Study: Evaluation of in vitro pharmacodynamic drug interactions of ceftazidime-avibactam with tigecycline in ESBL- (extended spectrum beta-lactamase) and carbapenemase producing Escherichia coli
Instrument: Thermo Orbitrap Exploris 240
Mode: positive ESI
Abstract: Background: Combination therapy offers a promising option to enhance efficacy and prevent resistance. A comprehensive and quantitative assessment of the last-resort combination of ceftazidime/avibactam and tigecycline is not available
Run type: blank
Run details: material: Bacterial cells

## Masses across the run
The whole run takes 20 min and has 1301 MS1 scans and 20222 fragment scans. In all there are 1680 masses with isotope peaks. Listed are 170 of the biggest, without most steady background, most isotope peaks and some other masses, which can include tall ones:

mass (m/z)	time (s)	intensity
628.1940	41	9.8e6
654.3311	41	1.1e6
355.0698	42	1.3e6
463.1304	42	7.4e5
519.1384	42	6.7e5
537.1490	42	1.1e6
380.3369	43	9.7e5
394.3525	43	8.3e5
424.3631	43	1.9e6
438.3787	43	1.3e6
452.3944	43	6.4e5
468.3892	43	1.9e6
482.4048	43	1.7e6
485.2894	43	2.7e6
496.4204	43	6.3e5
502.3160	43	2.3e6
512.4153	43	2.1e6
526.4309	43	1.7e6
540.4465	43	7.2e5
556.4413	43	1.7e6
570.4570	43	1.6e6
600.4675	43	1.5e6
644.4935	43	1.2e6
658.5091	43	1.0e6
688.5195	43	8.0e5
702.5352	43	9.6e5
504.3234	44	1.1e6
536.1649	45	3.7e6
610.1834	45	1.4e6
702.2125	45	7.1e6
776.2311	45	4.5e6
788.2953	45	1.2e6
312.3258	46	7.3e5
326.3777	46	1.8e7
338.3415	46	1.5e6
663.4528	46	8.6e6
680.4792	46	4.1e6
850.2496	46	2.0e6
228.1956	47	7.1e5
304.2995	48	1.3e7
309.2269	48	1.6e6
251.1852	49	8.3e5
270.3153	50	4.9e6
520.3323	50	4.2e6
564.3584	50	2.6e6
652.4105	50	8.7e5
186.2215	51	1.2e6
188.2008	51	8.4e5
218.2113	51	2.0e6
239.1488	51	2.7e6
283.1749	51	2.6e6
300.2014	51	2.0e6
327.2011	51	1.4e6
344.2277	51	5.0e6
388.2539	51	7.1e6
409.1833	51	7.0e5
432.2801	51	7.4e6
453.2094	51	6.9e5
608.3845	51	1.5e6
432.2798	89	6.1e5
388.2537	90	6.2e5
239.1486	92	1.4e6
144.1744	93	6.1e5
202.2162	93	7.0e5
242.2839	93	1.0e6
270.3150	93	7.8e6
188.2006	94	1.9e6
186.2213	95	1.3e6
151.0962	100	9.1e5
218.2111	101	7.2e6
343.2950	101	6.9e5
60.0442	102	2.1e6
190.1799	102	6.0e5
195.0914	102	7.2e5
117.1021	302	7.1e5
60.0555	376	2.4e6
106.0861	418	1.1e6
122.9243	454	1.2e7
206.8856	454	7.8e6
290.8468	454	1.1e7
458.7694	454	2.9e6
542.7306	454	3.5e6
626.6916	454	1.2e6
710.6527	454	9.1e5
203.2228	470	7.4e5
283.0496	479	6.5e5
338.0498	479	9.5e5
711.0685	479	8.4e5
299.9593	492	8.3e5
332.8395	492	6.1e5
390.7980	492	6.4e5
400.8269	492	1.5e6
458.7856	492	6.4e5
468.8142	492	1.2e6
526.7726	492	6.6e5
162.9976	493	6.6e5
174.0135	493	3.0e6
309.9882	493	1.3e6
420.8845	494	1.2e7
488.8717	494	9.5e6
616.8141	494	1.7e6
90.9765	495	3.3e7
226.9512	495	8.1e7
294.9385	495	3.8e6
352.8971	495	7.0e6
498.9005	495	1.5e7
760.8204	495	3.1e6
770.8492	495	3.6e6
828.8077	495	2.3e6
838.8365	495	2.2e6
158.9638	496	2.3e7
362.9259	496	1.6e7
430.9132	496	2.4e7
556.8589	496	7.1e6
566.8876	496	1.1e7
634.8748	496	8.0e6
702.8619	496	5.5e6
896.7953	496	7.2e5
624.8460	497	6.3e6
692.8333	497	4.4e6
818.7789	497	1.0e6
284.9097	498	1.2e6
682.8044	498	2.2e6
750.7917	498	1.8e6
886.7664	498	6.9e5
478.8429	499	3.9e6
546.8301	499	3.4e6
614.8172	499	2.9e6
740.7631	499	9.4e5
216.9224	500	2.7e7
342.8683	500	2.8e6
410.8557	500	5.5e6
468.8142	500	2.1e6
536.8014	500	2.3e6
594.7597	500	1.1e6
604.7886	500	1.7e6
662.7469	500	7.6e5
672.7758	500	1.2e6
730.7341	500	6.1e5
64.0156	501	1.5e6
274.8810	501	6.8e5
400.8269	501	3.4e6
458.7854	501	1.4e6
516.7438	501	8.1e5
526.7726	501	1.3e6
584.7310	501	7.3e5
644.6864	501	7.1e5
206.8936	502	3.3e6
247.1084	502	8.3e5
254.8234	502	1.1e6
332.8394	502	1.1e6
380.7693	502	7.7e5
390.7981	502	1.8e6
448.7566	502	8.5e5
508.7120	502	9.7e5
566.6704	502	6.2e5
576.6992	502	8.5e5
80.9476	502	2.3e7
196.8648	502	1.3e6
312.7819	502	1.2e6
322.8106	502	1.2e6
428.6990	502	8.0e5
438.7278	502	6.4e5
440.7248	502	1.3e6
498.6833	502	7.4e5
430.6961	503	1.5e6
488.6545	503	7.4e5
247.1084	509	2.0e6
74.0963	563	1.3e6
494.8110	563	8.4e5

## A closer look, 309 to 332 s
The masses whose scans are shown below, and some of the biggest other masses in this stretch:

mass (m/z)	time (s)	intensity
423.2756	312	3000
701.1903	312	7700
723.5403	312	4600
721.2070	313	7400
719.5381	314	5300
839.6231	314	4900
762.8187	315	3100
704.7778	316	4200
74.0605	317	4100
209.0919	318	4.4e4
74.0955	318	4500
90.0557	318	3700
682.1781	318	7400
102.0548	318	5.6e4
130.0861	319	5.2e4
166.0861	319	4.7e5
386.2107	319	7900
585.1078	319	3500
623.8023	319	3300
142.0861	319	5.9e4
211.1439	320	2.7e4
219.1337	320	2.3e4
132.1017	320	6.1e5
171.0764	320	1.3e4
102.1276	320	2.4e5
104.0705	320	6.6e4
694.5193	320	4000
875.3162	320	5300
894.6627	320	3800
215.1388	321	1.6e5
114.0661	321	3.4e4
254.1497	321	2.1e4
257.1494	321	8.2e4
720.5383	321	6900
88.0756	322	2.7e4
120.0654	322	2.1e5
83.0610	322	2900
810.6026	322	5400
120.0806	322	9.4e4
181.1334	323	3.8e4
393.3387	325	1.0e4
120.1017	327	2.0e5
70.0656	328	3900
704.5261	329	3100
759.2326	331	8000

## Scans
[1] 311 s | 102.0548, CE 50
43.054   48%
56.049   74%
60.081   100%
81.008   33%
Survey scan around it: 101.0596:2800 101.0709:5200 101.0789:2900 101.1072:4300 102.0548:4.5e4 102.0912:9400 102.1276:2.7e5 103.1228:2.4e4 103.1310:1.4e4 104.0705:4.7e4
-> Likely formula C4H7NO2 ([M+H]+, ion C4H8NO2+). The spectrum may be mixed.

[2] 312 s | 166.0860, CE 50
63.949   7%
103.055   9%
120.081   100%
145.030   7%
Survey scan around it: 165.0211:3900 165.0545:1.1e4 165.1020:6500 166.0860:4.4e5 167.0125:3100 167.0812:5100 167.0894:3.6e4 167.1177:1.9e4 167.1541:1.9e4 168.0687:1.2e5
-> Likely formula C9H11NO2 ([M+H]+, ion C9H12NO2+).
Assigned peaks: 120.081: C8H10N+ (CH2O2 lost) | 103.055: C8H7+ (CH5NO2 lost)
Candidates for C9H11NO2 [M+H]+, with the chance of each: Phenylalanine, NC(Cc1ccccc1)C(=O)O, p=26% | Atrolactamide, CC(O)(C(N)=O)c1ccccc1, p=3% | other, p=71%

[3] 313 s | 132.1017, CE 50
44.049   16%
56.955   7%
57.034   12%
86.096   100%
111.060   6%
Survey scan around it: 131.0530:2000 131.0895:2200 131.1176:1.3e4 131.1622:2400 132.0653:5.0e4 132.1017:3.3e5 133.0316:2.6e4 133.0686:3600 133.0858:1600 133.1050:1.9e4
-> Likely Leucine, CC(C)CC(N)C(=O)O or a close isomer (C6H13NO2, [M+H]+). Likely class: Carboxylic acids and derivatives.
Assigned peaks: 86.096: C5H12N+ (CH2O2 lost) | 57.034: C3H5O+ (C3H9NO lost) | 44.049: C2H6N+ (C4H8O2 lost)

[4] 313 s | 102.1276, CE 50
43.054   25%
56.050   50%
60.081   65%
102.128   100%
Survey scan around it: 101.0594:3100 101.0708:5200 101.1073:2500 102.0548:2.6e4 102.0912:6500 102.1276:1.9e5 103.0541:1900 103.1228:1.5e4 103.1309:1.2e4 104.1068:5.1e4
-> Composition C6H16N+; not identified further. Likely class: Organonitrogen compounds.
Assigned peaks: 102.128: C6H16N+ precursor | 60.081: C3H10N+ (C3H6 lost) | 43.054: C3H7+ (C3H9N lost)

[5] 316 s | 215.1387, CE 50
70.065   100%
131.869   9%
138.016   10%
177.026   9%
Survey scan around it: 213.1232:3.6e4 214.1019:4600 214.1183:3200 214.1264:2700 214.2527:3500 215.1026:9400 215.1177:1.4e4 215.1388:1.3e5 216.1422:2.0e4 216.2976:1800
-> Composition C10H19N2O3+; not identified further. Likely class: Carboxylic acids and derivatives.
Assigned peaks: 70.065: C4H8N+ (C6H11NO3 lost)

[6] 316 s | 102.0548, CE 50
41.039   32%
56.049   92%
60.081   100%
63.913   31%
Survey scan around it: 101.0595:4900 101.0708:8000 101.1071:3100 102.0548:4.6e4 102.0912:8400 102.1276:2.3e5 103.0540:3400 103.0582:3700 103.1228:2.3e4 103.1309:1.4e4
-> Likely formula C4H7NO2 ([M+H]+, ion C4H8NO2+). The spectrum may be mixed.

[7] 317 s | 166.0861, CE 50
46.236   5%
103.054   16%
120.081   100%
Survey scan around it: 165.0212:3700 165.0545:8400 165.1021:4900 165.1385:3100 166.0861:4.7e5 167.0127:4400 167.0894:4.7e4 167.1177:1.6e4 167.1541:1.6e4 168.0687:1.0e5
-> Likely Phenylalanine, NC(Cc1ccccc1)C(=O)O (C9H11NO2, [M+H]+). Likely class: Carboxylic acids and derivatives. A better scan would help confirm this.
Assigned peaks: 120.081: C8H10N+ phenylalanine immonium | 103.054: C8H7+ (CH5NO2 lost)
Candidates for C9H11NO2 [M+H]+, with the chance of each: Phenylalanine, NC(Cc1ccccc1)C(=O)O, p=89% | other, p=11%

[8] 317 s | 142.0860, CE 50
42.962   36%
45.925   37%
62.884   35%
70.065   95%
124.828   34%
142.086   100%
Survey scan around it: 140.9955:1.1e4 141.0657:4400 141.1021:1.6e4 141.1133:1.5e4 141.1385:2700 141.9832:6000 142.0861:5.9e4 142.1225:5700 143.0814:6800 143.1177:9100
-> Composition C7H12NO2+; not identified further.

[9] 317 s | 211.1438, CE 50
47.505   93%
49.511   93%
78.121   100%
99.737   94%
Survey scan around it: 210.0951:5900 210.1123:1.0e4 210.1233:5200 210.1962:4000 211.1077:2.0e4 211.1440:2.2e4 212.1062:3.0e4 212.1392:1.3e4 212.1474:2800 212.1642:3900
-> Composition C11H19N2O2+; not identified further. A better scan would help confirm this. Some main peaks are unassigned, so the spectrum may be mixed.

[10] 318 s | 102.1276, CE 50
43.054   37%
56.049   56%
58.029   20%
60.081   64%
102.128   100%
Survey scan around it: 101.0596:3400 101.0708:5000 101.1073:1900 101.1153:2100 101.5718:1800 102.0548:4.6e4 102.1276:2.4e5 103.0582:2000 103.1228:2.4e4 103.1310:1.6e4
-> Composition C6H16N+; not identified further. Likely class: Organonitrogen compounds.
Assigned peaks: 102.128: C6H16N+ precursor | 60.081: C3H10N+ (C3H6 lost) | 43.054: C3H7+ (C3H9N lost)

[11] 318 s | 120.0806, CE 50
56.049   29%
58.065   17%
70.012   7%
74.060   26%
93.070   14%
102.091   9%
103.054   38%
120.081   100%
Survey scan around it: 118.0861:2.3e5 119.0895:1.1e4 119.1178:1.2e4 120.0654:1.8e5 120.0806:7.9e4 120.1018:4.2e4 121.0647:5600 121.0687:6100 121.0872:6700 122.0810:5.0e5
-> Composition C8H10N+; not identified further. May be an in-source fragment.
Assigned peaks: 120.081: C8H10N+ precursor | 103.054: C8H7+ (NH3 lost) | 93.070: C7H9+ (HCN lost) | 56.049: C3H6N+ (C5H4 lost)

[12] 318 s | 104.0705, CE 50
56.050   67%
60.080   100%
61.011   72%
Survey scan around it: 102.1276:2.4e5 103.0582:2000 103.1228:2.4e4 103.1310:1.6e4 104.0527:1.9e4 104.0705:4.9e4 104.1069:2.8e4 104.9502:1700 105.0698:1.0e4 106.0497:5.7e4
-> Likely formula C4H9NO2 ([M+H]+, ion C4H10NO2+).
Assigned peaks: 60.080: C3H10N+ (CO2 lost) | 56.050: C3H6N+ (CH4O2 lost)

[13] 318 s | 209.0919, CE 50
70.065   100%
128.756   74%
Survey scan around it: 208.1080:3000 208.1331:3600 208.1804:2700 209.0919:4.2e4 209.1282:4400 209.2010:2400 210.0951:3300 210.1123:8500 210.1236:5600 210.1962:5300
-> Composition C10H13N2O3+; not identified further. A better scan would help confirm this.
Assigned peaks: 70.065: C4H8N+ (C6H5NO3 lost)
Candidates, with the chance of each: 1,7-diazatricyclo[7.3.0.03,7]dodecane-2,6,8-trione, O=C1C2CCC(=O)N2C(=O)C2CCCN12 as [M+H]+, p=19% | Cyclo(Pro-Glu), O=C(O)CCC1NC(=O)C2CCCN2C1=O as [M+H-H2O]+, p=9% | PyroGlu-Pro, O=C1CCC(C(=O)N2CCCC2C(=O)O)N1 as [M+H-H2O]+, p=5% | other, p=67%

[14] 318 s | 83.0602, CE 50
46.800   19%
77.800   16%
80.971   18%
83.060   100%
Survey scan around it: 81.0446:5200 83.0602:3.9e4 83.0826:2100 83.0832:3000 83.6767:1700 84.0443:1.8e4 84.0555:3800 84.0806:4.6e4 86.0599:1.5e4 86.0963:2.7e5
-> Composition C4H7N2+; not identified further. May be an in-source fragment.

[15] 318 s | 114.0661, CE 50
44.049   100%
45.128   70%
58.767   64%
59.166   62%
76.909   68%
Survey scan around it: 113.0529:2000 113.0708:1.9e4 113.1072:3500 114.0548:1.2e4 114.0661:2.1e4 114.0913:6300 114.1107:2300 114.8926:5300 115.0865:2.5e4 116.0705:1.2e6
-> Composition C4H8N3O+; not identified further. A better scan would help confirm this. Some main peaks are unassigned, so the spectrum may be mixed.

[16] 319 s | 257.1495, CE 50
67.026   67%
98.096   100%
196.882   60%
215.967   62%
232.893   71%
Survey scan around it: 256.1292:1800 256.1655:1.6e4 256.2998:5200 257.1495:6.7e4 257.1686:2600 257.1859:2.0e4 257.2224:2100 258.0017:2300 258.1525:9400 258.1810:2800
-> Tentative composition C12H21N2O4+. A better scan would help confirm this. Some main peaks are unassigned, so the spectrum may be mixed.

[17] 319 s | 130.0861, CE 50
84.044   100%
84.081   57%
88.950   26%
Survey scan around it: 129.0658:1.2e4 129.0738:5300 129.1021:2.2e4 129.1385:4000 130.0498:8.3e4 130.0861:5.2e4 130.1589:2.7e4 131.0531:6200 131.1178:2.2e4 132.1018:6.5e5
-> Likely formula C6H11NO2 ([M+H]+, ion C6H12NO2+). The spectrum may be mixed.
Assigned peaks: 84.081: C5H10N+ (CH2O2 lost) | 84.044: C4H6NO+ (C2H6O lost)

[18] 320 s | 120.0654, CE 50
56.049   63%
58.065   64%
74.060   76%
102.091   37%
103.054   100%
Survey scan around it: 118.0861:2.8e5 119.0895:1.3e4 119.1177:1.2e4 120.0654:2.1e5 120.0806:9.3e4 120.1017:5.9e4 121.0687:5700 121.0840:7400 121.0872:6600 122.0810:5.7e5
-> Likely formula C4H9NO3 ([M+H]+, ion C4H10NO3+). Likely class: Carboxylic acids and derivatives.
Assigned peaks: 74.060: C3H8NO+ (CH2O2 lost) | 58.065: C3H8N+ (CH2O3 lost) | 56.049: C3H6N+ (CH2O2 + H2O lost)
Candidates for C4H9NO3 [M+H]+, with the chance of each: threonine, CC(O)C(N)C(=O)O, p=28% | Homoserine, NC(CCO)C(=O)O, p=4% | other, p=68%

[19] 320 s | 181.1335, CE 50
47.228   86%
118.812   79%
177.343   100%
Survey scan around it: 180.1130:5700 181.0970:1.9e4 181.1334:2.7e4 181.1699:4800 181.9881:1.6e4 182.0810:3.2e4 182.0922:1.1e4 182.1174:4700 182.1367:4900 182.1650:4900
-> Composition C10H17N2O+; not identified further. A better scan would help confirm this. Some main peaks are unassigned, so the spectrum may be mixed. The spectrum may be mixed.

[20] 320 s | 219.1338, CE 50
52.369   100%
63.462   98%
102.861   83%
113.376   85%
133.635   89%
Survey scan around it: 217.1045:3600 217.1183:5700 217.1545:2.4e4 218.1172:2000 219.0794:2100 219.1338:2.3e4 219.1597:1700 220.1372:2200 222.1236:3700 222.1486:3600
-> Composition C9H19N2O4+; not identified further. A better scan would help confirm this. Some main peaks are unassigned, so the spectrum may be mixed.

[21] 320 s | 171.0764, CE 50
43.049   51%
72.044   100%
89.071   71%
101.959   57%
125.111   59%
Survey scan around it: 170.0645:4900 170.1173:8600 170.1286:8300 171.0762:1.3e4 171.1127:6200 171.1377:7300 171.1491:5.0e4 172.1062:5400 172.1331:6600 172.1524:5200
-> Tentative composition C7H11N2O3+. Another ion of the same compound would help confirm this. The spectrum may be mixed.
Assigned peaks: 89.071: C3H9N2O+ (C4H2O2 lost) | 72.044: C3H6NO+ (C4H5NO2 lost)

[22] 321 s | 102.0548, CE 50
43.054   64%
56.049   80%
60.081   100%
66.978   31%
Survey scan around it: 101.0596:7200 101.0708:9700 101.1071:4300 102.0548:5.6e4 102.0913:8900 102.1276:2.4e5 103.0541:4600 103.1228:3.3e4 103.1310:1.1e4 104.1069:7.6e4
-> Likely formula C4H7NO2 ([M+H]+, ion C4H8NO2+). The spectrum may be mixed.
Assigned peaks: 56.049: C3H6N+ (CH2O2 lost) | 43.054: C3H7+ (CHNO2 lost)

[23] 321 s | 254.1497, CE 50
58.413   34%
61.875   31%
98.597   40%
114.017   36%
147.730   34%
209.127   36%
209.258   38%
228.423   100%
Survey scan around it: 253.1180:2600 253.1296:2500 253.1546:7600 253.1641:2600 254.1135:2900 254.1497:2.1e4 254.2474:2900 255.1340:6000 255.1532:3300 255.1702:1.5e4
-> Composition C12H20N3O3+; not identified further. A better scan would help confirm this. Some main peaks are unassigned, so the spectrum may be mixed.

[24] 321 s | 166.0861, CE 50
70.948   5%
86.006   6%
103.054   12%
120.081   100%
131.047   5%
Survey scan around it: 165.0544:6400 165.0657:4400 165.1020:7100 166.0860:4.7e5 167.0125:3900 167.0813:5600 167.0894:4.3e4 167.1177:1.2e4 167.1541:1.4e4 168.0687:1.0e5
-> [M+H]+ of C9H11NO2: Phenylalanine, NC(Cc1ccccc1)C(=O)O. Likely class: Carboxylic acids and derivatives.
Assigned peaks: 120.081: C8H10N+ phenylalanine immonium | 103.054: C8H7+ (CH5NO2 lost)
Candidates for C9H11NO2 [M+H]+, with the chance of each: Phenylalanine, NC(Cc1ccccc1)C(=O)O, p=93% | other, p=7%

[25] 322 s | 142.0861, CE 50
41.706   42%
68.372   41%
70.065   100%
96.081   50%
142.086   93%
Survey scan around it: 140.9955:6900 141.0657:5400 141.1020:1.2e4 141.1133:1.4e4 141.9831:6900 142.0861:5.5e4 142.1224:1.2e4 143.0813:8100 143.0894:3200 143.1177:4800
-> Composition C7H12NO2+; not identified further.
Assigned peaks: 142.086: C7H12NO2+ precursor | 96.081: C6H10N+ (CH2O2 lost) | 70.065: C4H8N+ (C3H4O2 lost)
Candidates for C7H11NO2 [M+H]+, with the chance of each: CC1OC(=O)C2CCCN12, p=14% | other, p=86%

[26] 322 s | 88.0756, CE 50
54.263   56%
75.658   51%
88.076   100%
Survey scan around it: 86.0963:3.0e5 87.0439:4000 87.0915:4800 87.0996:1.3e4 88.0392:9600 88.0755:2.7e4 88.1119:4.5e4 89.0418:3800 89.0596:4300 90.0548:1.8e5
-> Composition C4H10NO+; not identified further. Another ion of the same compound would help confirm this. Some main peaks are unassigned, so the spectrum may be mixed. The spectrum may be mixed.

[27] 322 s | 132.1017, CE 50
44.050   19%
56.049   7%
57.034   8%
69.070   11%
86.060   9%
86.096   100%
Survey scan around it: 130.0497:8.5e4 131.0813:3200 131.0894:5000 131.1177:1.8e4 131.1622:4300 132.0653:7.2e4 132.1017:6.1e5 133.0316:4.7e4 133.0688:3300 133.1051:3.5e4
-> Likely Leucine, CC(C)CC(N)C(=O)O or a close isomer (C6H13NO2, [M+H]+). Likely class: Carboxylic acids and derivatives.
Assigned peaks: 86.096: C5H12N+ (CH2O2 lost) | 86.060: C4H8NO+ (C2H6O lost) | 69.070: C5H9+ (CH5NO2 lost) | 57.034: C3H5O+ (C3H9NO lost) | 56.049: C3H6N+ (C3H8O2 lost) | 44.050: C2H6N+ (C4H8O2 lost)

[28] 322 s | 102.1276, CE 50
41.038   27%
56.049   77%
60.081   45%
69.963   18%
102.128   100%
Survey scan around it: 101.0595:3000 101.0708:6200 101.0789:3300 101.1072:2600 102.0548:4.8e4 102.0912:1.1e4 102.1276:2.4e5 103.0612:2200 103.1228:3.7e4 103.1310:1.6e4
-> Composition C6H16N+; not identified further.

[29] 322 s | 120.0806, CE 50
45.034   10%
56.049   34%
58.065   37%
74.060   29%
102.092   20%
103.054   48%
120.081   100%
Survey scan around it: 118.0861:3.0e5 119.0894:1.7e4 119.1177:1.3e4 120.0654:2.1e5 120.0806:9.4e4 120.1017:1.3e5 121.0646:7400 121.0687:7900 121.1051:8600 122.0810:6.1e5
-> Composition C8H10N+; not identified further. May be an in-source fragment. The spectrum may be mixed.

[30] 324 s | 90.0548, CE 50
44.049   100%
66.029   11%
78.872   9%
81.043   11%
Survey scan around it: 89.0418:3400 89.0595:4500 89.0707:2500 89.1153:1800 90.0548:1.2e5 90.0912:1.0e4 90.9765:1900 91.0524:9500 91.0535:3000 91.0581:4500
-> Composition C3H8NO2+; not identified further.
Assigned peaks: 44.049: C2H6N+ (CH2O2 lost)
Candidates for C3H7NO2 [M+H]+, with the chance of each: Alanine, CC(N)C(=O)O, p=26% | Sarcosine, CNCC(=O)O, p=3% | other, p=71%

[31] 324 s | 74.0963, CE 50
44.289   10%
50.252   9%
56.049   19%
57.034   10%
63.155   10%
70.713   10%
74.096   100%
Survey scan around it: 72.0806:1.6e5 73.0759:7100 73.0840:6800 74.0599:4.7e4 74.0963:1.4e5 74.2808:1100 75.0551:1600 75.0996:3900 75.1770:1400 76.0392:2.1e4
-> Composition C4H12N+; not identified further.

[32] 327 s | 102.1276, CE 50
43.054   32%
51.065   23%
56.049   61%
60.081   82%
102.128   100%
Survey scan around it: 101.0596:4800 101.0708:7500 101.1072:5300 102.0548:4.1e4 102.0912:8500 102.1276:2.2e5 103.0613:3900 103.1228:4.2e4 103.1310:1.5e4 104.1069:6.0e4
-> Composition C6H16N+; not identified further. Likely class: Organonitrogen compounds.
Assigned peaks: 102.128: C6H16N+ precursor | 60.081: C3H10N+ (C3H6 lost) | 43.054: C3H7+ (C3H9N lost)

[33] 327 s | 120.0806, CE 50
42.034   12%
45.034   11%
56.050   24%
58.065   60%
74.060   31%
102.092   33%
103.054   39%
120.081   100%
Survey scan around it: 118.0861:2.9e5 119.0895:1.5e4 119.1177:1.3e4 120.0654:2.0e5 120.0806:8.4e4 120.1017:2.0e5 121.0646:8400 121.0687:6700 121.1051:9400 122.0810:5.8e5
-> Composition C8H10N+; not identified further. A better scan would help confirm this. The spectrum may be mixed.

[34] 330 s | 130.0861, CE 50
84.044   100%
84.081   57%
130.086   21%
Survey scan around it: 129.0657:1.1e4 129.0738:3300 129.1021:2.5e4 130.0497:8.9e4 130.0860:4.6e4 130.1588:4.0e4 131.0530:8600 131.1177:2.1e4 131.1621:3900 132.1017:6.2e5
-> Likely formula C6H11NO2 ([M+H]+, ion C6H12NO2+). Likely class: Carboxylic acids and derivatives.
Assigned peaks: 130.086: C6H12NO2+ precursor | 84.081: C5H10N+ (CH2O2 lost) | 84.044: C4H6NO+ (C2H6O lost)
Candidates for C6H11NO2 [M+H]+, with the chance of each: Pipecolic acid, O=C(O)C1CCCCN1, p=13% | other, p=87%

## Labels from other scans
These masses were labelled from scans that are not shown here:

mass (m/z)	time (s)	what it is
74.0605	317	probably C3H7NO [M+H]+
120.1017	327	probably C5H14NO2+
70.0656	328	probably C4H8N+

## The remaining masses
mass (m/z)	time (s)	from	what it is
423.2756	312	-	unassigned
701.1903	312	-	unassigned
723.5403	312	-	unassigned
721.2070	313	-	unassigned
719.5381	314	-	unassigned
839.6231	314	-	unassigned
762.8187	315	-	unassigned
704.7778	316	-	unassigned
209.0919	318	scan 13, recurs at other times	probably C10H13N2O3+ (perhaps background, or a peak's tail)
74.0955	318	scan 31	probably C4H12N+
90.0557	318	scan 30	C3H8NO2+
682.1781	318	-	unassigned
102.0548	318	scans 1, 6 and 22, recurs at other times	probably C4H7NO2 [M+H]+ (the spectrum may be mixed) (perhaps background, or a peak's tail)
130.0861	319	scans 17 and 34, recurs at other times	probably C6H11NO2 [M+H]+ (the spectrum may be mixed) (perhaps background, or a peak's tail)
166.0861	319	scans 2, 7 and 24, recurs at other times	likely Phenylalanine, C9H11NO2 [M+H]+ (perhaps background, or a peak's tail)
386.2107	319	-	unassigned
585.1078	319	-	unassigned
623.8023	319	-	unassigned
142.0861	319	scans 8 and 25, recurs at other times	probably C7H12NO2+ (perhaps background, or a peak's tail)
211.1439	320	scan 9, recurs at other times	probably C11H19N2O2+ (the spectrum may be mixed) (perhaps background, or a peak's tail)
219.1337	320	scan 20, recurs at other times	probably C9H19N2O4+ (the spectrum may be mixed) (perhaps background, or a peak's tail)
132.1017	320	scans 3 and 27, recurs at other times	likely Leucine or an isomer, C6H13NO2 [M+H]+ (perhaps background, or a peak's tail)
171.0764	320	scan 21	tentatively C7H11N2O3+ (the spectrum may be mixed)
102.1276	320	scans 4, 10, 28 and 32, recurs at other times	C6H16N+ (perhaps background, or a peak's tail)
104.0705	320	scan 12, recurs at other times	probably C4H9NO2 [M+H]+ (perhaps background, or a peak's tail)
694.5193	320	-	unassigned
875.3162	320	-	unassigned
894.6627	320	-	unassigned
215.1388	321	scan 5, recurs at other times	C10H19N2O3+ (perhaps background, or a peak's tail)
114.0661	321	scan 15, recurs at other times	probably C4H8N3O+ (the spectrum may be mixed) (perhaps background, or a peak's tail)
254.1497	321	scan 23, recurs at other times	probably C12H20N3O3+ (the spectrum may be mixed) (perhaps background, or a peak's tail)
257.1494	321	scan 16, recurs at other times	tentatively C12H21N2O4+ (the spectrum may be mixed) (perhaps background, or a peak's tail)
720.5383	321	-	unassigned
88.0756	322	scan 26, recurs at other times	probably C4H10NO+ (the spectrum may be mixed) (perhaps background, or a peak's tail)
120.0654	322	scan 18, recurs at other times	probably C4H9NO3 [M+H]+ (perhaps background, or a peak's tail)
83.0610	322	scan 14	probably C4H7N2+
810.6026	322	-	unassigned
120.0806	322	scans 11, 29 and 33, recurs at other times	C8H10N+ (perhaps background, or a peak's tail)
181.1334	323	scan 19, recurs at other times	probably C10H17N2O+ (the spectrum may be mixed) (perhaps background, or a peak's tail)
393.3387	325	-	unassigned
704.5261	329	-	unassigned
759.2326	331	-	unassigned